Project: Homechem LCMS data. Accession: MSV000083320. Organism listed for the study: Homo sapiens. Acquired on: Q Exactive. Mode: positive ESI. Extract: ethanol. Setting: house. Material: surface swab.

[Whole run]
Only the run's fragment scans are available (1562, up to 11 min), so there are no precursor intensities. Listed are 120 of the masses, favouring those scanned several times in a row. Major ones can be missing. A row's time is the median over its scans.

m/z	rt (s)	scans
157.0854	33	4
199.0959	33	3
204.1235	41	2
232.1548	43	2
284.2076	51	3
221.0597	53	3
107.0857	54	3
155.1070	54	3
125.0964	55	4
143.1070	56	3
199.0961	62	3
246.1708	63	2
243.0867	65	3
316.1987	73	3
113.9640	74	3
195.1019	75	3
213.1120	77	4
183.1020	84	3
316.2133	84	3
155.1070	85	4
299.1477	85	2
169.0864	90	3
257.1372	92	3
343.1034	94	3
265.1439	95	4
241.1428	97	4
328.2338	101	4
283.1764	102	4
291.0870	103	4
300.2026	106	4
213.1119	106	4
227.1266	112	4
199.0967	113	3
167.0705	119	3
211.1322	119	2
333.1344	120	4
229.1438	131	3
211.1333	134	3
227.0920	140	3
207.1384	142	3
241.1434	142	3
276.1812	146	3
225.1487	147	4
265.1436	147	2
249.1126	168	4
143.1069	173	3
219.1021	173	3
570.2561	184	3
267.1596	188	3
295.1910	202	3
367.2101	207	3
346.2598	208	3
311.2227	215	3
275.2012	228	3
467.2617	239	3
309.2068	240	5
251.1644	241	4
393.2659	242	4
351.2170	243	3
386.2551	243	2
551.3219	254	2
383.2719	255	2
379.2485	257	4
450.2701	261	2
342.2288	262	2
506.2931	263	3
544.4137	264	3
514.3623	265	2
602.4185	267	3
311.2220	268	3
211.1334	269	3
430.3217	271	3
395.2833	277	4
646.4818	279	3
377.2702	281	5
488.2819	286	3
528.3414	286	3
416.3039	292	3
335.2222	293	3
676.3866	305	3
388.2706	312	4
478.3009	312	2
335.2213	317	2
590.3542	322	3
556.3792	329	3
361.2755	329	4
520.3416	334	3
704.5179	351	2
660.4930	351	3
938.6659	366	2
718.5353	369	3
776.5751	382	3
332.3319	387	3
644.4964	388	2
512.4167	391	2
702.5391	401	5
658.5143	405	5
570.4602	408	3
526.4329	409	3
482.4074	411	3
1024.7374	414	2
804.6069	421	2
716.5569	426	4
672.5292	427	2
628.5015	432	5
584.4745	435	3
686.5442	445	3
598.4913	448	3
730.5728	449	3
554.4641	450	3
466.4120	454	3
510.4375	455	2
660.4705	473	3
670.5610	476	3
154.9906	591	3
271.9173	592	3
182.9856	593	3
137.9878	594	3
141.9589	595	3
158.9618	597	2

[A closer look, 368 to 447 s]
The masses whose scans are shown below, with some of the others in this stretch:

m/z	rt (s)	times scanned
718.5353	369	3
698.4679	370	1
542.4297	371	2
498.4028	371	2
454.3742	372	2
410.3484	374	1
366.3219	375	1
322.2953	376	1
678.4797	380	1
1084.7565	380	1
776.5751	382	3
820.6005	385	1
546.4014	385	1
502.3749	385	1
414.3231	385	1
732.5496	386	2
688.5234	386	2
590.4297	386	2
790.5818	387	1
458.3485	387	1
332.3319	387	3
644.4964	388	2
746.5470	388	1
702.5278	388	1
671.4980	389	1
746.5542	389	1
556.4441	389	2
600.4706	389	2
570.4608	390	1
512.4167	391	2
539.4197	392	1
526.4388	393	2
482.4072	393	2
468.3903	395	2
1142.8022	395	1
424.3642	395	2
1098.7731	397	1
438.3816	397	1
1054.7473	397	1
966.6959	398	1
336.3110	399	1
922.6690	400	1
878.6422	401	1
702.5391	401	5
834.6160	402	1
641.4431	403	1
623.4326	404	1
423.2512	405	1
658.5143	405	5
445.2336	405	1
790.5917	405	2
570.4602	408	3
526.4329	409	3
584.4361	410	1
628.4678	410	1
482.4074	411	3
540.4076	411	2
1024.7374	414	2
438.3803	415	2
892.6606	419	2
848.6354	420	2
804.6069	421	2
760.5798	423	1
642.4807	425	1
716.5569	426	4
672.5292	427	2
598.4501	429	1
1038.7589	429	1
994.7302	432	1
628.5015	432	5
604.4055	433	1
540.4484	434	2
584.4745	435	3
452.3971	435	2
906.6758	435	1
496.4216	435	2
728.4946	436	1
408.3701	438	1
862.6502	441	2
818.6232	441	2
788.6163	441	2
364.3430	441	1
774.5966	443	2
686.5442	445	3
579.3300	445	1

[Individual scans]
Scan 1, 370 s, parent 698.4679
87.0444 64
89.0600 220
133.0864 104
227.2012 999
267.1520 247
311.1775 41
C34H68NO13+; most likely C34H64O13 as [M+NH4]+. No structure assigned.
Peak assignments:
  87.0444 = C4H7O2+
  89.0600 = C4H9O2+
  133.0864 = C6H13O3+
  227.2012 = C14H27O2+
Structure candidates for C34H64O13 [M+NH4]+, most likely first:
  CCCCCCCCCCCC(=O)OCCOCCOCCOCCOCCOCCOCCOCCOC(=O)CCCCC(=O)O 10%
  not listed 90%

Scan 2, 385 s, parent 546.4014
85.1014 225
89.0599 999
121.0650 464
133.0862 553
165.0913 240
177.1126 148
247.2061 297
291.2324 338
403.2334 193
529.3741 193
Tentatively CCCCCCCCCc1ccc(OCCOCCOCCOCCOCCOCCOCCO)cc1 or a related isomer (C29H52O8, [M+NH4]+). Class: Benzene and substituted derivatives.
Peak assignments:
  85.1014 = C6H13+
  121.0650 = C8H9O+
  165.0913 = C10H13O2+
  247.2061 = C17H27O+
  291.2324 = C19H31O2+
  403.2334 = C20H35O8+
  529.3741 = C29H53O8+ (loss of NH3)
Structure candidates for C29H52O8 [M+NH4]+, most likely first:
  CCCCCCCCCc1ccc(OCCOCCOCCOCCOCCOCCOCCO)cc1 22%
  CCCCCCC(C)(C)c1ccc(OCCOCCOCCOCCOCCOCCOCCO)cc1 18%
  not listed 60%

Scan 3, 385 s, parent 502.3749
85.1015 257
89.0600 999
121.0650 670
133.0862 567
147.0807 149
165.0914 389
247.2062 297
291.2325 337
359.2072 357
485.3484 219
C27H52NO7+; most likely C27H48O7 as [M+NH4]+. No structure assigned.
Peak assignments:
  85.1015 = C6H13+
  121.0650 = C8H9O+
  147.0807 = C10H11O+
  165.0914 = C10H13O2+
  247.2062 = C17H27O+
  359.2072 = C18H31O7+
  485.3484 = C27H49O7+ (loss of NH3)
Structure candidates for C27H48O7 [M+NH4]+, most likely first:
  CCCCCCC(C)(C)c1ccc(OCCOCCOCCOCCOCCOCCO)cc1 21%
  CCCCCCCCCc1ccc(OCCOCCOCCOCCOCCOCCO)cc1 14%
  not listed 65%

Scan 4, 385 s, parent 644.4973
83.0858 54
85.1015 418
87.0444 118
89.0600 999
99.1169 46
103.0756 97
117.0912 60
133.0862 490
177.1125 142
Tentatively CCCCCCCCCCCCOCCOCCOCCOCCOCCOCCOCCOCCOCCOCCO or a related isomer (C32H66O11, [M+NH4]+). Class: Organooxygen compounds.
Peak assignments:
  83.0858 = C6H11+
  85.1015 = C6H13+
  87.0444 = C4H7O2+
  89.0600 = C4H9O2+
  99.1169 = C7H15+
  103.0756 = C5H11O2+
  117.0912 = C6H13O2+
  133.0862 = C6H13O3+
  177.1125 = C8H17O4+

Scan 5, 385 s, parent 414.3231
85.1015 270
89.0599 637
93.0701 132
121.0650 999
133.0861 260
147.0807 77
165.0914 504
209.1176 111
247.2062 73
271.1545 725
C23H44NO5+; most likely C23H40O5 as [M+NH4]+. No structure assigned.
Peak assignments:
  85.1015 = C6H13+
  93.0701 = C7H9+
  121.0650 = C8H9O+
  147.0807 = C10H11O+
  165.0914 = C10H13O2+
  209.1176 = C12H17O3+
  271.1545 = C14H23O5+

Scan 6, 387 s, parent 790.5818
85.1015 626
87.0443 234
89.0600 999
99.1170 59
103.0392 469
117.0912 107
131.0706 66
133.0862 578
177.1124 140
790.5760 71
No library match. No confident formula. Small ions: 133.0862 C6H13O3+, 131.0706 C6H11O3+, 117.0912 C6H13O2+, 103.0392 C4H7O3+, 99.1170 C7H15+, 89.0600 C4H9O2+, 87.0443 C4H7O2+, 85.1015 C6H13+. Often a marker: 133.0862 (polyethylene glycol unit), 89.0600 (polyethylene glycol unit); isomers are possible.

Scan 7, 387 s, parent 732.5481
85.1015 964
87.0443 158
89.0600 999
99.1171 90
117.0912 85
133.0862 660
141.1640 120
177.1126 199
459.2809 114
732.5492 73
Tentatively CCCCCCCCCCCCOCCOCCOCCOCCOCCOCCOCCOCCOCCOCCOCCOCCO or a related isomer (C36H74O13, [M+NH4]+).
Peak assignments:
  85.1015 = C6H13+
  87.0443 = C4H7O2+
  89.0600 = C4H9O2+
  99.1171 = C7H15+
  117.0912 = C6H13O2+
  133.0862 = C6H13O3+
  141.1640 = C10H21+
  177.1126 = C8H17O4+
  459.2809 = C20H43O11+
  732.5492 = precursor

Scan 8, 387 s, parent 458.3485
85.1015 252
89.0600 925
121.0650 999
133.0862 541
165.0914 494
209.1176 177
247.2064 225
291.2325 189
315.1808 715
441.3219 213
C25H48NO6+; most likely C25H44O6 as [M+NH4]+. No structure assigned.
Peak assignments:
  85.1015 = C6H13+
  121.0650 = C8H9O+
  165.0914 = C10H13O2+
  209.1176 = C12H17O3+
  247.2064 = C17H27O+
  315.1808 = C16H27O6+
  441.3219 = C25H45O6+ (loss of NH3)
Structure candidates for C25H44O6 [M+NH4]+, most likely first:
  CCCCCCC(C)(C)c1ccc(OCCOCCOCCOCCOCCO)cc1 28%
  CCCCCCCCCc1ccc(OCCOCCOCCOCCOCCO)cc1 14%
  not listed 58%

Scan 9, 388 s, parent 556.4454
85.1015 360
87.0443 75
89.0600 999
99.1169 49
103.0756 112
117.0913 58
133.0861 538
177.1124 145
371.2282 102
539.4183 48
Tentatively Octaethylene glycol monododecyl ether, CCCCCCCCCCCCOCCOCCOCCOCCOCCOCCOCCOCCO or a related isomer (C28H58O9, [M+NH4]+).
Peak assignments:
  85.1015 = C6H13+
  87.0443 = C4H7O2+
  89.0600 = C4H9O2+
  99.1169 = C7H15+
  103.0756 = C5H11O2+
  117.0913 = C6H13O2+
  133.0861 = C6H13O3+
  177.1124 = C8H17O4+
  371.2282 = C16H35O9+
  539.4183 = C28H59O9+ (loss of NH3)

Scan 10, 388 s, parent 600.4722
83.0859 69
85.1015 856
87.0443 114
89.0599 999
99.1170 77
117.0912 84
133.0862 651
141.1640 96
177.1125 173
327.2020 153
Tentatively CCCCCCCCCCOCC(C)OCC(C)OCCOCCOCCOCCOCCOCCOCCO or a related isomer (C30H62O10, [M+NH4]+). Class: Organooxygen compounds.
Peak assignments:
  83.0859 = C6H11+
  85.1015 = C6H13+
  87.0443 = C4H7O2+
  89.0599 = C4H9O2+
  99.1170 = C7H15+
  117.0912 = C6H13O2+
  133.0862 = C6H13O3+
  141.1640 = C10H21+
  177.1125 = C8H17O4+
  327.2020 = C14H31O8+

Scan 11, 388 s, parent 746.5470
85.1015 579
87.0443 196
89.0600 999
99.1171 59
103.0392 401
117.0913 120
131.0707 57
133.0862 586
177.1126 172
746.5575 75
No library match. No confident formula. Small ions: 133.0862 C6H13O3+, 131.0707 C6H11O3+, 117.0913 C6H13O2+, 103.0392 C4H7O3+, 99.1171 C7H15+, 89.0600 C4H9O2+, 87.0443 C4H7O2+, 85.1015 C6H13+. Often a marker: 133.0862 (polyethylene glycol unit), 89.0600 (polyethylene glycol unit); isomers are possible.

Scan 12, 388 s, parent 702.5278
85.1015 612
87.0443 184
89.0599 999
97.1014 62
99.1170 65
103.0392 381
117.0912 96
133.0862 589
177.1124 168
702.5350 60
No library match. No confident formula. Small ions: 133.0862 C6H13O3+, 117.0912 C6H13O2+, 103.0392 C4H7O3+, 99.1170 C7H15+, 97.1014 C7H13+, 89.0599 C4H9O2+, 87.0443 C4H7O2+, 85.1015 C6H13+. Often a marker: 133.0862 (polyethylene glycol unit), 89.0599 (polyethylene glycol unit); isomers are possible.

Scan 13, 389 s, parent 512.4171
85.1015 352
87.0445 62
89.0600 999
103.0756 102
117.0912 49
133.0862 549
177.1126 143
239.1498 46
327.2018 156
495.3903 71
Tentatively Dodecylheptaglycol, CCCCCCCCCCCCOCCOCCOCCOCCOCCOCCOCCO or a related isomer (C26H54O8, [M+NH4]+). Class: Organooxygen compounds.
Peak assignments:
  85.1015 = C6H13+
  87.0445 = C4H7O2+
  89.0600 = C4H9O2+
  103.0756 = C5H11O2+
  117.0912 = C6H13O2+
  133.0862 = C6H13O3+
  177.1126 = C8H17O4+
  239.1498 = C10H23O6+
  327.2018 = C14H31O8+
  495.3903 = C26H55O8+ (loss of NH3)

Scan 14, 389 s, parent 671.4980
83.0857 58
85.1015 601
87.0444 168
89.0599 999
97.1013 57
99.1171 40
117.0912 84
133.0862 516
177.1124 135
C34H71O12+; most likely C34H70O12 as [M+H]+. No structure assigned.
Peak assignments:
  83.0857 = C6H11+
  85.1015 = C6H13+
  87.0444 = C4H7O2+
  89.0599 = C4H9O2+
  97.1013 = C7H13+
  99.1171 = C7H15+
  117.0912 = C6H13O2+
  133.0862 = C6H13O3+
  177.1124 = C8H17O4+
Structure candidates for C34H70O12 [M+H]+, most likely first:
  CCCCCCCCCCCCOCCOCCOCCOCCOCCOCCOCCOCCOCCOCCOCCO 39%
  not listed 61%

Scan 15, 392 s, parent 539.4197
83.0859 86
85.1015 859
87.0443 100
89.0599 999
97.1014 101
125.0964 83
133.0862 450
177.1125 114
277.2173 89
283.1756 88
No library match. No confident formula. Small ions: 133.0862 C6H13O3+, 125.0964 C8H13O+, 97.1014 C7H13+, 89.0599 C4H9O2+, 87.0443 C4H7O2+, 85.1015 C6H13+, 83.0859 C6H11+. Often a marker: 133.0862 (polyethylene glycol unit), 89.0599 (polyethylene glycol unit); isomers are possible.

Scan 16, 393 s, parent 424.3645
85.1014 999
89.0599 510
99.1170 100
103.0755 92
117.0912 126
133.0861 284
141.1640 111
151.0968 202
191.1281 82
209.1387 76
Tentatively Laureth-5, CCCCCCCCCCCCOCCOCCOCCOCCOCCO or a related isomer (C22H46O6, [M+NH4]+).
Peak assignments:
  85.1014 = C6H13+
  99.1170 = C7H15+
  103.0755 = C5H11O2+
  117.0912 = C6H13O2+
  141.1640 = C10H21+
  151.0968 = C6H15O4+
  191.1281 = C9H19O4+
  209.1387 = C9H21O5+

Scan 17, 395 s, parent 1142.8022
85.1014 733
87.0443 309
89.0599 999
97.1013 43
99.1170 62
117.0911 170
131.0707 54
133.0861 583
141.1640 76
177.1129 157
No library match. No confident formula. Small ions: 141.1640 C10H21+, 133.0861 C6H13O3+, 131.0707 C6H11O3+, 117.0911 C6H13O2+, 99.1170 C7H15+, 89.0599 C4H9O2+, 87.0443 C4H7O2+, 85.1014 C6H13+. Often a marker: 133.0861 (polyethylene glycol unit), 89.0599 (polyethylene glycol unit); isomers are possible.

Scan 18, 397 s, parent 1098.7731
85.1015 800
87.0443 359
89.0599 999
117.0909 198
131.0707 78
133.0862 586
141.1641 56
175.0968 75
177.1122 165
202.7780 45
Ion formula probably C60H108NO16+. This ion alone may not settle the call.
Peak assignments:
  85.1015 = C6H13+
  87.0443 = C4H7O2+
  117.0909 = C6H13O2+
  131.0707 = C6H11O3+
  141.1641 = C10H21+
  175.0968 = C8H15O4+

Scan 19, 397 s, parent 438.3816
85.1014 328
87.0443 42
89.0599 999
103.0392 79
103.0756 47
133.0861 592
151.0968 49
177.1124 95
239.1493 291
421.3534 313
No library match. No confident formula. Small ions: 133.0861 C6H13O3+, 103.0392 C4H7O3+, 89.0599 C4H9O2+, 85.1014 C6H13+. Often a marker: 133.0861 (polyethylene glycol unit), 89.0599 (polyethylene glycol unit); isomers are possible.

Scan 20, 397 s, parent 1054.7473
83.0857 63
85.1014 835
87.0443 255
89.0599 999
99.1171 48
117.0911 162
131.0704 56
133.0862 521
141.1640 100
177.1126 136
Ion formula probably C51H108NO20+.
Peak assignments:
  83.0857 = C6H11+
  85.1014 = C6H13+
  87.0443 = C4H7O2+
  89.0599 = C4H9O2+
  99.1171 = C7H15+
  117.0911 = C6H13O2+
  131.0704 = C6H11O3+
  133.0862 = C6H13O3+
  141.1640 = C10H21+
  177.1126 = C8H17O4+
Structure candidates for C51H104O20 [M+NH4]+, most likely first:
  CCCCCCCCCCCCCOCCOCCOCCOCCOCCOCCOCCOCCOCCOCCOCCOCCOCCOCCOCCOCCOCCOCCOCCO 24%
  CC(C)CCCCCCCCCCOCCOCCOCCOCCOCCOCCOCCOCCOCCOCCOCCOCCOCCOCCOCCOCCOCCOCCOCCO 5%
  not listed 71%

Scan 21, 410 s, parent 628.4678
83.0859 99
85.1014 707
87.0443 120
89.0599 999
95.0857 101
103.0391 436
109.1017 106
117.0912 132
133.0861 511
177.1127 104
C31H66NO11+; most likely C31H62O11 as [M+NH4]+. No structure assigned. Class: Carboxylic acids and derivatives.
Peak assignments:
  83.0859 = C6H11+
  85.1014 = C6H13+
  87.0443 = C4H7O2+
  89.0599 = C4H9O2+
  95.0857 = C7H11+
  103.0391 = C4H7O3+
  109.1017 = C8H13+
  117.0912 = C6H13O2+
  133.0861 = C6H13O3+
  177.1127 = C8H17O4+

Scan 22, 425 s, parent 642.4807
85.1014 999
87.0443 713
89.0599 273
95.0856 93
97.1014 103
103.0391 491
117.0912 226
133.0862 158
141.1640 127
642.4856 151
C32H68NO11+; most likely C32H64O11 as [M+NH4]+. No structure assigned. Class: Carboxylic acids and derivatives.
Peak assignments:
  85.1014 = C6H13+
  87.0443 = C4H7O2+
  89.0599 = C4H9O2+
  95.0856 = C7H11+
  97.1014 = C7H13+
  103.0391 = C4H7O3+
  117.0912 = C6H13O2+
  133.0862 = C6H13O3+
  141.1640 = C10H21+
  642.4856 = precursor
Structure candidates for C32H64O11 [M+NH4]+, most likely first:
  CCCCCCCCCCOCCOCCOCCOCCOCCOCCOCCOCCOCC(=O)OC(C)(C)C 12%
  CCCCCCCCCCCCOCCOCCOCCOCCOCCOCCOCCOCCOCCC(=O)OC 4%
  CCCCCCCCCCCCCCOCCOCCOCCOCCOCCOCCOCCOCCOCC(=O)O 3%
  not listed 81%

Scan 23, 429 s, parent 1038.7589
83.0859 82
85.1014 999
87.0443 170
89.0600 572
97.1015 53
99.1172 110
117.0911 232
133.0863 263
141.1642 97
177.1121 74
Ion formula probably C51H108NO19+.
Peak assignments:
  83.0859 = C6H11+
  85.1014 = C6H13+
  87.0443 = C4H7O2+
  89.0600 = C4H9O2+
  97.1015 = C7H13+
  99.1172 = C7H15+
  117.0911 = C6H13O2+
  133.0863 = C6H13O3+
  141.1642 = C10H21+
  177.1121 = C8H17O4+
Structure candidates for C51H104O19 [M+NH4]+, most likely first:
  CCCCCCCCCCCCCCCOCCOCCOCCOCCOCCOCCOCCOCCOCCOCCOCCOCCOCCOCCOCCOCCOCCOCCO 19%
  CCCCCCCCCCCCCOCC(C)OCC(C)OCCOCCOCCOCCOCCOCCOCCOCCOCCOCCOCCOCCOCCOCCOCCOCCO (in silico) 3%
  CCCCCCCCCCCCCOCCOCCOCCOCCOCCOCCOCCOCCOCCOCCOCCOCCOCCOCCOCCOCCOCCOCCOCC (in silico) 3%
  not listed 75%

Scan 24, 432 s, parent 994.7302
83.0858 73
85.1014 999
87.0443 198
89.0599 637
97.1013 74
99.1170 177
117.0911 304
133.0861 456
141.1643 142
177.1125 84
C49H104NO18+; most likely C49H100O18 as [M+NH4]+. No structure assigned.
Peak assignments:
  83.0858 = C6H11+
  85.1014 = C6H13+
  87.0443 = C4H7O2+
  89.0599 = C4H9O2+
  97.1013 = C7H13+
  99.1170 = C7H15+
  117.0911 = C6H13O2+
  133.0861 = C6H13O3+
  141.1643 = C10H21+
  177.1125 = C8H17O4+
Structure candidates for C49H100O18 [M+NH4]+, most likely first:
  CCCCCCCCCCCCCCCOCCOCCOCCOCCOCCOCCOCCOCCOCCOCCOCCOCCOCCOCCOCCOCCOCCO 44%
  not listed 56%

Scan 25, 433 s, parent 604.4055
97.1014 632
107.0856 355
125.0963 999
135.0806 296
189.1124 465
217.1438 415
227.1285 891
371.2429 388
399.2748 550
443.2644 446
C31H58NO10+; most likely C31H54O10 as [M+NH4]+. No structure assigned.
Peak assignments:
  97.1014 = C7H13+
  107.0856 = C8H11+
  125.0963 = C8H13O+
  135.0806 = C9H11O+
  189.1124 = C9H17O4+
  217.1438 = C11H21O4+
  227.1285 = C12H19O4+
  371.2429 = C20H35O6+
  399.2748 = C22H39O6+
  443.2644 = C23H39O8+

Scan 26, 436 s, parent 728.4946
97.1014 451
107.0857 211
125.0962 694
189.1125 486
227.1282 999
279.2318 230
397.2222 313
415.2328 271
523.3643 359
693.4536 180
Ion formula probably C39H70NO11+.
Peak assignments:
  97.1014 = C7H13+
  107.0857 = C8H11+
  125.0962 = C8H13O+
  189.1125 = C9H17O4+
  227.1282 = C12H19O4+
  279.2318 = C18H31O2+
  397.2222 = C21H33O7+
  415.2328 = C21H35O8+
  523.3643 = C30H51O7+

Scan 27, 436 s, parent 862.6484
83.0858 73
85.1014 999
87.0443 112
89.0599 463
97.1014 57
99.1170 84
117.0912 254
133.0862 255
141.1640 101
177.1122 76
C43H92NO15+; most likely C43H88O15 as [M+NH4]+. No structure assigned.
Peak assignments:
  83.0858 = C6H11+
  85.1014 = C6H13+
  87.0443 = C4H7O2+
  89.0599 = C4H9O2+
  97.1014 = C7H13+
  99.1170 = C7H15+
  117.0912 = C6H13O2+
  133.0862 = C6H13O3+
  141.1640 = C10H21+
  177.1122 = C8H17O4+
Structure candidates for C43H88O15 [M+NH4]+, most likely first:
  CCCCCCCCCCOCC(C)OCC(C)OCC(C)OCC(C)OCC(C)OCCOCCOCCOCCOCCOCCOCCOCCOCCO (in silico) 22%
  not listed 78%

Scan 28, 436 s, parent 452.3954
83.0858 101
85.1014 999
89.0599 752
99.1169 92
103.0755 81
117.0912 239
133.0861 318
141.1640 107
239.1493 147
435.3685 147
Tentatively CCCCCCCCCCCCCCOCCOCCOCCOCCOCCO or a related isomer (C24H50O6, [M+NH4]+). Class: Organooxygen compounds.
Peak assignments:
  83.0858 = C6H11+
  85.1014 = C6H13+
  99.1169 = C7H15+
  103.0755 = C5H11O2+
  117.0912 = C6H13O2+
  141.1640 = C10H21+
  239.1493 = C10H23O6+
  435.3685 = C24H51O6+ (loss of NH3)

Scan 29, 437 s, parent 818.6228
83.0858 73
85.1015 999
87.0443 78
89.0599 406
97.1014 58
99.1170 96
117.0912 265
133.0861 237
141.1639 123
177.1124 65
C41H88NO14+; most likely C41H84O14 as [M+NH4]+. No structure assigned.
Peak assignments:
  83.0858 = C6H11+
  85.1015 = C6H13+
  87.0443 = C4H7O2+
  89.0599 = C4H9O2+
  97.1014 = C7H13+
  99.1170 = C7H15+
  117.0912 = C6H13O2+
  133.0861 = C6H13O3+
  141.1639 = C10H21+
  177.1124 = C8H17O4+
Structure candidates for C41H84O14 [M+NH4]+, most likely first:
  CCCCCCCCCCOCC(C)OCC(C)OCC(C)OCC(C)OCC(C)OCCOCCOCCOCCOCCOCCOCCOCCO (in silico) 21%
  not listed 79%

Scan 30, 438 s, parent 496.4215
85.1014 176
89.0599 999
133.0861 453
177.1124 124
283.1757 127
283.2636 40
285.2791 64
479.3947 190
Tentatively 3,6,9,12,15,18-Hexaoxadotriacontan-1-ol, CCCCCCCCCCCCCCOCCOCCOCCOCCOCCOCCO or a related isomer (C26H54O7, [M+NH4]+).
Peak assignments:
  85.1014 = C6H13+
  283.1757 = C12H27O7+
  479.3947 = C26H55O7+ (loss of NH3)

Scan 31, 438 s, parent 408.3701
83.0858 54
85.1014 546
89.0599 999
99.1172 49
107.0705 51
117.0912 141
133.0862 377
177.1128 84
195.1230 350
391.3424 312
C22H50NO5+; most likely C22H46O5 as [M+NH4]+. No structure assigned.
Peak assignments:
  83.0858 = C6H11+
  85.1014 = C6H13+
  99.1172 = C7H15+
  107.0705 = C4H11O3+
  117.0912 = C6H13O2+
  195.1230 = C8H19O5+
  391.3424 = C22H47O5+ (loss of NH3)
Structure candidates for C22H46O5 [M+NH4]+, most likely first:
  CCCCCCCCCCOCC(C)OCC(C)OCC(C)OCC(C)O 25%
  2-[2-[2-(2-tetradecoxyethoxy)ethoxy]ethoxy]ethanol, CCCCCCCCCCCCCCOCCOCCOCCOCCO 14%
  1-[2-[2-[2-(2-butoxyethoxy)ethoxy]ethoxy]ethoxy]decane, CCCCCCCCCCOCCOCCOCCOCCOCCCC 10%
  not listed 51%

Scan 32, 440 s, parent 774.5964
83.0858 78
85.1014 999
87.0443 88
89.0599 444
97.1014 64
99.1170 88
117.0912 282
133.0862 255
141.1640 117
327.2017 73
C39H84NO13+; most likely C39H80O13 as [M+NH4]+. No structure assigned.
Peak assignments:
  83.0858 = C6H11+
  85.1014 = C6H13+
  87.0443 = C4H7O2+
  89.0599 = C4H9O2+
  97.1014 = C7H13+
  99.1170 = C7H15+
  117.0912 = C6H13O2+
  133.0862 = C6H13O3+
  141.1640 = C10H21+
  327.2017 = C14H31O8+
Structure candidates for C39H80O13 [M+NH4]+, most likely first:
  CCCCCCCCCCOCC(C)OCC(C)OCC(C)OCC(C)OCC(C)OCCOCCOCCOCCOCCOCCOCCO (in silico) 22%
  not listed 78%

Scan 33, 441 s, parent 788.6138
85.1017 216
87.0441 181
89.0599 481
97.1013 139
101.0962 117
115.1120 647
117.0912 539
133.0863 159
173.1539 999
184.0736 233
C40H86NO13+; most likely C40H82O13 as [M+NH4]+. No structure assigned. This scan alone may not settle the call.
Peak assignments:
  85.1017 = C6H13+
  87.0441 = C4H7O2+
  89.0599 = C4H9O2+
  97.1013 = C7H13+
  101.0962 = C6H13O+
  115.1120 = C7H15O+
  117.0912 = C6H13O2+
  133.0863 = C6H13O3+
  173.1539 = C10H21O2+
Structure candidates for C40H82O13 [M+NH4]+, most likely first:
  CCCCCCCCCCCCCCCCOCCOCCOCCOCCOCCOCCOCCOCCOCCOCCOCCOCCO 31%
  CCCCCCCCC(CCCCCC)COCCOCCOCCOCCOCCOCCOCCOCCOCCOCCOCCOCCO 4%
  CCCCCCCCCCCCC(CC)COCCOCCOCCOCCOCCOCCOCCOCCOCCOCCOCCOCCO 3%
  not listed 62%

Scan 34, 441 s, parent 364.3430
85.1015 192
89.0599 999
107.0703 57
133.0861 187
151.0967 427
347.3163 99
Tentatively 2-[2-(2-tetradecoxyethoxy)ethoxy]ethanol, CCCCCCCCCCCCCCOCCOCCOCCO or a related isomer (C20H42O4, [M+NH4]+). Class: Organooxygen compounds.
Peak assignments:
  85.1015 = C6H13+
  107.0703 = C4H11O3+
  151.0967 = C6H15O4+
  347.3163 = C20H43O4+ (loss of NH3)

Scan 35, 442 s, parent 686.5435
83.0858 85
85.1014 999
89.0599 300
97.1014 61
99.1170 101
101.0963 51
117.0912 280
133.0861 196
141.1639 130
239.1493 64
Tentatively CCCCCCCCCCCCCCCOCCOCCOCCOCCOCCOCCOCCOCCOCCOCCO or a related isomer (C35H72O11, [M+NH4]+). Class: Organooxygen compounds.
Peak assignments:
  83.0858 = C6H11+
  85.1014 = C6H13+
  89.0599 = C4H9O2+
  97.1014 = C7H13+
  99.1170 = C7H15+
  101.0963 = C6H13O+
  117.0912 = C6H13O2+
  133.0861 = C6H13O3+
  141.1639 = C10H21+
  239.1493 = C10H23O6+

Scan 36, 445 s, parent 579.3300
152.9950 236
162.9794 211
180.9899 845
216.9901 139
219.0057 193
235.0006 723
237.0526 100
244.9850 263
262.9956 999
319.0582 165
Ion formula probably C28H52O10P+.
Peak assignments:
  152.9950 = C3H6O5P+
  162.9794 = C4H4O5P+
  180.9899 = C4H6O6P+
  216.9901 = C7H6O6P+
  219.0057 = C7H8O6P+
  235.0006 = C7H8O7P+
  237.0526 = C8H14O6P+
  244.9850 = C8H6O7P+
  262.9956 = C8H8O8P+

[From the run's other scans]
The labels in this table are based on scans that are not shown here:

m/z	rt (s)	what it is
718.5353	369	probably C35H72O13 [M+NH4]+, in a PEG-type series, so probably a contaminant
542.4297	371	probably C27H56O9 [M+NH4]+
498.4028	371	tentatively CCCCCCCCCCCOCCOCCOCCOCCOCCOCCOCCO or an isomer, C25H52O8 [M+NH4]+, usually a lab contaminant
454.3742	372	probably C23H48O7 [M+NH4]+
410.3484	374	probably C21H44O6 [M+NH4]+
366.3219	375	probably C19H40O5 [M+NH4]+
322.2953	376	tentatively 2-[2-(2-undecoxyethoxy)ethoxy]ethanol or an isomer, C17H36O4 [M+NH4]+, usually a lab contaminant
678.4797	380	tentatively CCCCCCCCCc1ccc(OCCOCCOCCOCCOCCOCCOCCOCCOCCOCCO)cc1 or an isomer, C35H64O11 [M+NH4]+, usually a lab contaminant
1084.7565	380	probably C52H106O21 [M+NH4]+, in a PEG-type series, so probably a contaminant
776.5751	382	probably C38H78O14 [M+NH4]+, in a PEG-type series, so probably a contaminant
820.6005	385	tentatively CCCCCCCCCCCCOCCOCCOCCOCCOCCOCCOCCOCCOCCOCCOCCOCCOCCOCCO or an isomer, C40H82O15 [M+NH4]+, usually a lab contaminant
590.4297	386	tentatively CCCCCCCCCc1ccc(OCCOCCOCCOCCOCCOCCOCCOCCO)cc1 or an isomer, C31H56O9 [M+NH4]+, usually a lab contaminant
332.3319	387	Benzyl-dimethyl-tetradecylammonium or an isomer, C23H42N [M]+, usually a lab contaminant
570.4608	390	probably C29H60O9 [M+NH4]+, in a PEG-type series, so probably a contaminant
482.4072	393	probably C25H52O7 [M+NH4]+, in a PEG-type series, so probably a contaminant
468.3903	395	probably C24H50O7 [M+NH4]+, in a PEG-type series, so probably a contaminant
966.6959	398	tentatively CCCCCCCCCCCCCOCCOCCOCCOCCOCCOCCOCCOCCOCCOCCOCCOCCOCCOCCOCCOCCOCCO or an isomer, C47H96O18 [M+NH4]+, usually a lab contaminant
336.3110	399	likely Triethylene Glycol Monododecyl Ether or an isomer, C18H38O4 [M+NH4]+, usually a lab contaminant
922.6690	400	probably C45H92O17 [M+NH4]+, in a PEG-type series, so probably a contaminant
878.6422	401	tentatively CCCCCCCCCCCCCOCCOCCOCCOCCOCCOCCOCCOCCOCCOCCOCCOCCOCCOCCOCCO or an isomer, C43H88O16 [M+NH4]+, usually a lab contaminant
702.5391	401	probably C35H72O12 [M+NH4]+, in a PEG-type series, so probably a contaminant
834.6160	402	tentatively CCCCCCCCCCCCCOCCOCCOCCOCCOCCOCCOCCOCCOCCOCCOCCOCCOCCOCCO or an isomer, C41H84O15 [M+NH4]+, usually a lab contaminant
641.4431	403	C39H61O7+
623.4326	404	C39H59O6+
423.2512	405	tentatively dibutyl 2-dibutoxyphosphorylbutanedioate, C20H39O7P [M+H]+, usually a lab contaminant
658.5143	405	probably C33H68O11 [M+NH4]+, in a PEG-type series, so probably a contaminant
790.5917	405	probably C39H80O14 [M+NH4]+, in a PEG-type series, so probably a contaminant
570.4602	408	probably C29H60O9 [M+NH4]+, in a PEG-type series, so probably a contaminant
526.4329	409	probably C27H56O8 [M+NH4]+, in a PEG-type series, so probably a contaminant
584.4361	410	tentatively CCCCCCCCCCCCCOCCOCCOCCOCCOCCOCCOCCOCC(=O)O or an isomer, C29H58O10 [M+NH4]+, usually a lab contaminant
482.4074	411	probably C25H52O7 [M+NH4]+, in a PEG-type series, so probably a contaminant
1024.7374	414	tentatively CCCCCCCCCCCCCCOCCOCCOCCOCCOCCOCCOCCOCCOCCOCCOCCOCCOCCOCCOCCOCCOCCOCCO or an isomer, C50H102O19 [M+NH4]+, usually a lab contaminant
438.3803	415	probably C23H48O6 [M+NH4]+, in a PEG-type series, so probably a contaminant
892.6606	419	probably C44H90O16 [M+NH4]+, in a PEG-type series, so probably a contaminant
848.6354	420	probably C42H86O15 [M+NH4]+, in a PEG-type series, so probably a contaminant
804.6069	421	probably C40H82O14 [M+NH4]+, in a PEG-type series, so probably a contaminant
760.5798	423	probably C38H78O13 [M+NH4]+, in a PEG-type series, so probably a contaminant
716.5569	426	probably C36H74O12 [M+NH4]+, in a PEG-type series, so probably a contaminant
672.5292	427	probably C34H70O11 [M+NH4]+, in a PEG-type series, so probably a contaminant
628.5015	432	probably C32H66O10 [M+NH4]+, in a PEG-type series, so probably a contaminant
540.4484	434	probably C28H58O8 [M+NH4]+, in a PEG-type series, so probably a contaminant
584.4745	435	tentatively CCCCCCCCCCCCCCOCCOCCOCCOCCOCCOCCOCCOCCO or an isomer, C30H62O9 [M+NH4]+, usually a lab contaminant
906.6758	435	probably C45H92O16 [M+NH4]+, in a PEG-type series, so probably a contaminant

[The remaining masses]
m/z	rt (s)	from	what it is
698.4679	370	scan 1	probably C34H64O13 [M+NH4]+
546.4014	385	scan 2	tentatively CCCCCCCCCc1ccc(OCCOCCOCCOCCOCCOCCOCCO)cc1 or an isomer, C29H52O8 [M+NH4]+, usually a lab contaminant
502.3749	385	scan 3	probably C27H48O7 [M+NH4]+, in a PEG-type series, so probably a contaminant
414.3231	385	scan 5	probably C23H40O5 [M+NH4]+, in a PEG-type series, so probably a contaminant
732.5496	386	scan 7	tentatively CCCCCCCCCCCCOCCOCCOCCOCCOCCOCCOCCOCCOCCOCCOCCOCCO or an isomer, C36H74O13 [M+NH4]+, usually a lab contaminant
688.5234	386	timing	probably [M+NH4]+ of the molecule that gives 671.4980 (C34H70O12)
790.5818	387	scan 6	not assigned
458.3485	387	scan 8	probably C25H44O6 [M+NH4]+, in a PEG-type series, so probably a contaminant
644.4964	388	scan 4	tentatively CCCCCCCCCCCCOCCOCCOCCOCCOCCOCCOCCOCCOCCOCCO or an isomer, C32H66O11 [M+NH4]+, usually a lab contaminant
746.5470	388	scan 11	not assigned
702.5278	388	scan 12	not assigned
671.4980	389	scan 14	probably C34H70O12 [M+H]+
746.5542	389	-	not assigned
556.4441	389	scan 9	tentatively Octaethylene glycol monododecyl ether or an isomer, C28H58O9 [M+NH4]+, usually a lab contaminant
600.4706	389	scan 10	tentatively CCCCCCCCCCOCC(C)OCC(C)OCCOCCOCCOCCOCCOCCOCCO or an isomer, C30H62O10 [M+NH4]+, usually a lab contaminant
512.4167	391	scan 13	tentatively Dodecylheptaglycol or an isomer, C26H54O8 [M+NH4]+, usually a lab contaminant
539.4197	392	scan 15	not assigned
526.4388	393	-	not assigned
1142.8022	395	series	probably a PEG-type polymer or detergent, one of a series 44.026 Da apart in neutral mass
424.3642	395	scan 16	tentatively Laureth-5 or an isomer, C22H46O6 [M+NH4]+, usually a lab contaminant
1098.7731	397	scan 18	tentatively C60H108NO16+, in a PEG-type series, so probably a contaminant
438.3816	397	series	probably a PEG-type polymer or detergent, one of a series 44.026 Da apart in neutral mass
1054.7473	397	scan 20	tentatively C51H108NO20+, in a PEG-type series, so probably a contaminant
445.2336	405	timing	probably [M+Na]+ of the molecule that gives 423.2512 (tentatively dibutyl 2-dibutoxyphosphorylbutanedioate), usually a lab contaminant
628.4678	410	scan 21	probably C31H62O11 [M+NH4]+
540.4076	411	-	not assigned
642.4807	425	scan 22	probably C32H64O11 [M+NH4]+
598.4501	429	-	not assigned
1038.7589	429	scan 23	tentatively C51H108NO19+, in a PEG-type series, so probably a contaminant
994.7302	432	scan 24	probably C49H100O18 [M+NH4]+, in a PEG-type series, so probably a contaminant
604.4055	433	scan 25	probably C31H54O10 [M+NH4]+
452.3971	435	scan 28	tentatively CCCCCCCCCCCCCCOCCOCCOCCOCCOCCO or an isomer, C24H50O6 [M+NH4]+, usually a lab contaminant
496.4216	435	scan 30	tentatively 3,6,9,12,15,18-Hexaoxadotriacontan-1-ol or an isomer, C26H54O7 [M+NH4]+, usually a lab contaminant
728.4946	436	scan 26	tentatively C39H70NO11+
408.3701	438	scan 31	probably C22H46O5 [M+NH4]+, in a PEG-type series, so probably a contaminant
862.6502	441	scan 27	probably C43H88O15 [M+NH4]+, in a PEG-type series, so probably a contaminant
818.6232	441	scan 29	probably C41H84O14 [M+NH4]+, in a PEG-type series, so probably a contaminant
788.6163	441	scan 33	probably C40H82O13 [M+NH4]+, in a PEG-type series, so probably a contaminant
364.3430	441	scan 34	tentatively 2-[2-(2-tetradecoxyethoxy)ethoxy]ethanol or an isomer, C20H42O4 [M+NH4]+, usually a lab contaminant
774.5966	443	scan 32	probably C39H80O13 [M+NH4]+, in a PEG-type series, so probably a contaminant
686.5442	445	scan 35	tentatively CCCCCCCCCCCCCCCOCCOCCOCCOCCOCCOCCOCCOCCOCCOCCO or an isomer, C35H72O11 [M+NH4]+, usually a lab contaminant
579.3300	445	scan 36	tentatively C28H52O10P+

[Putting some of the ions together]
- At 389 s, 2 masses probably come from one molecule, C34H70O12: 671.4980 [M+H]+ and 688.5234 [M+NH4]+.
- At 405 s, 2 masses probably come from one molecule, tentatively dibutyl 2-dibutoxyphosphorylbutanedioate (C20H39O7P), usually a lab contaminant: 423.2512 [M+H]+ and 445.2336 [M+Na]+.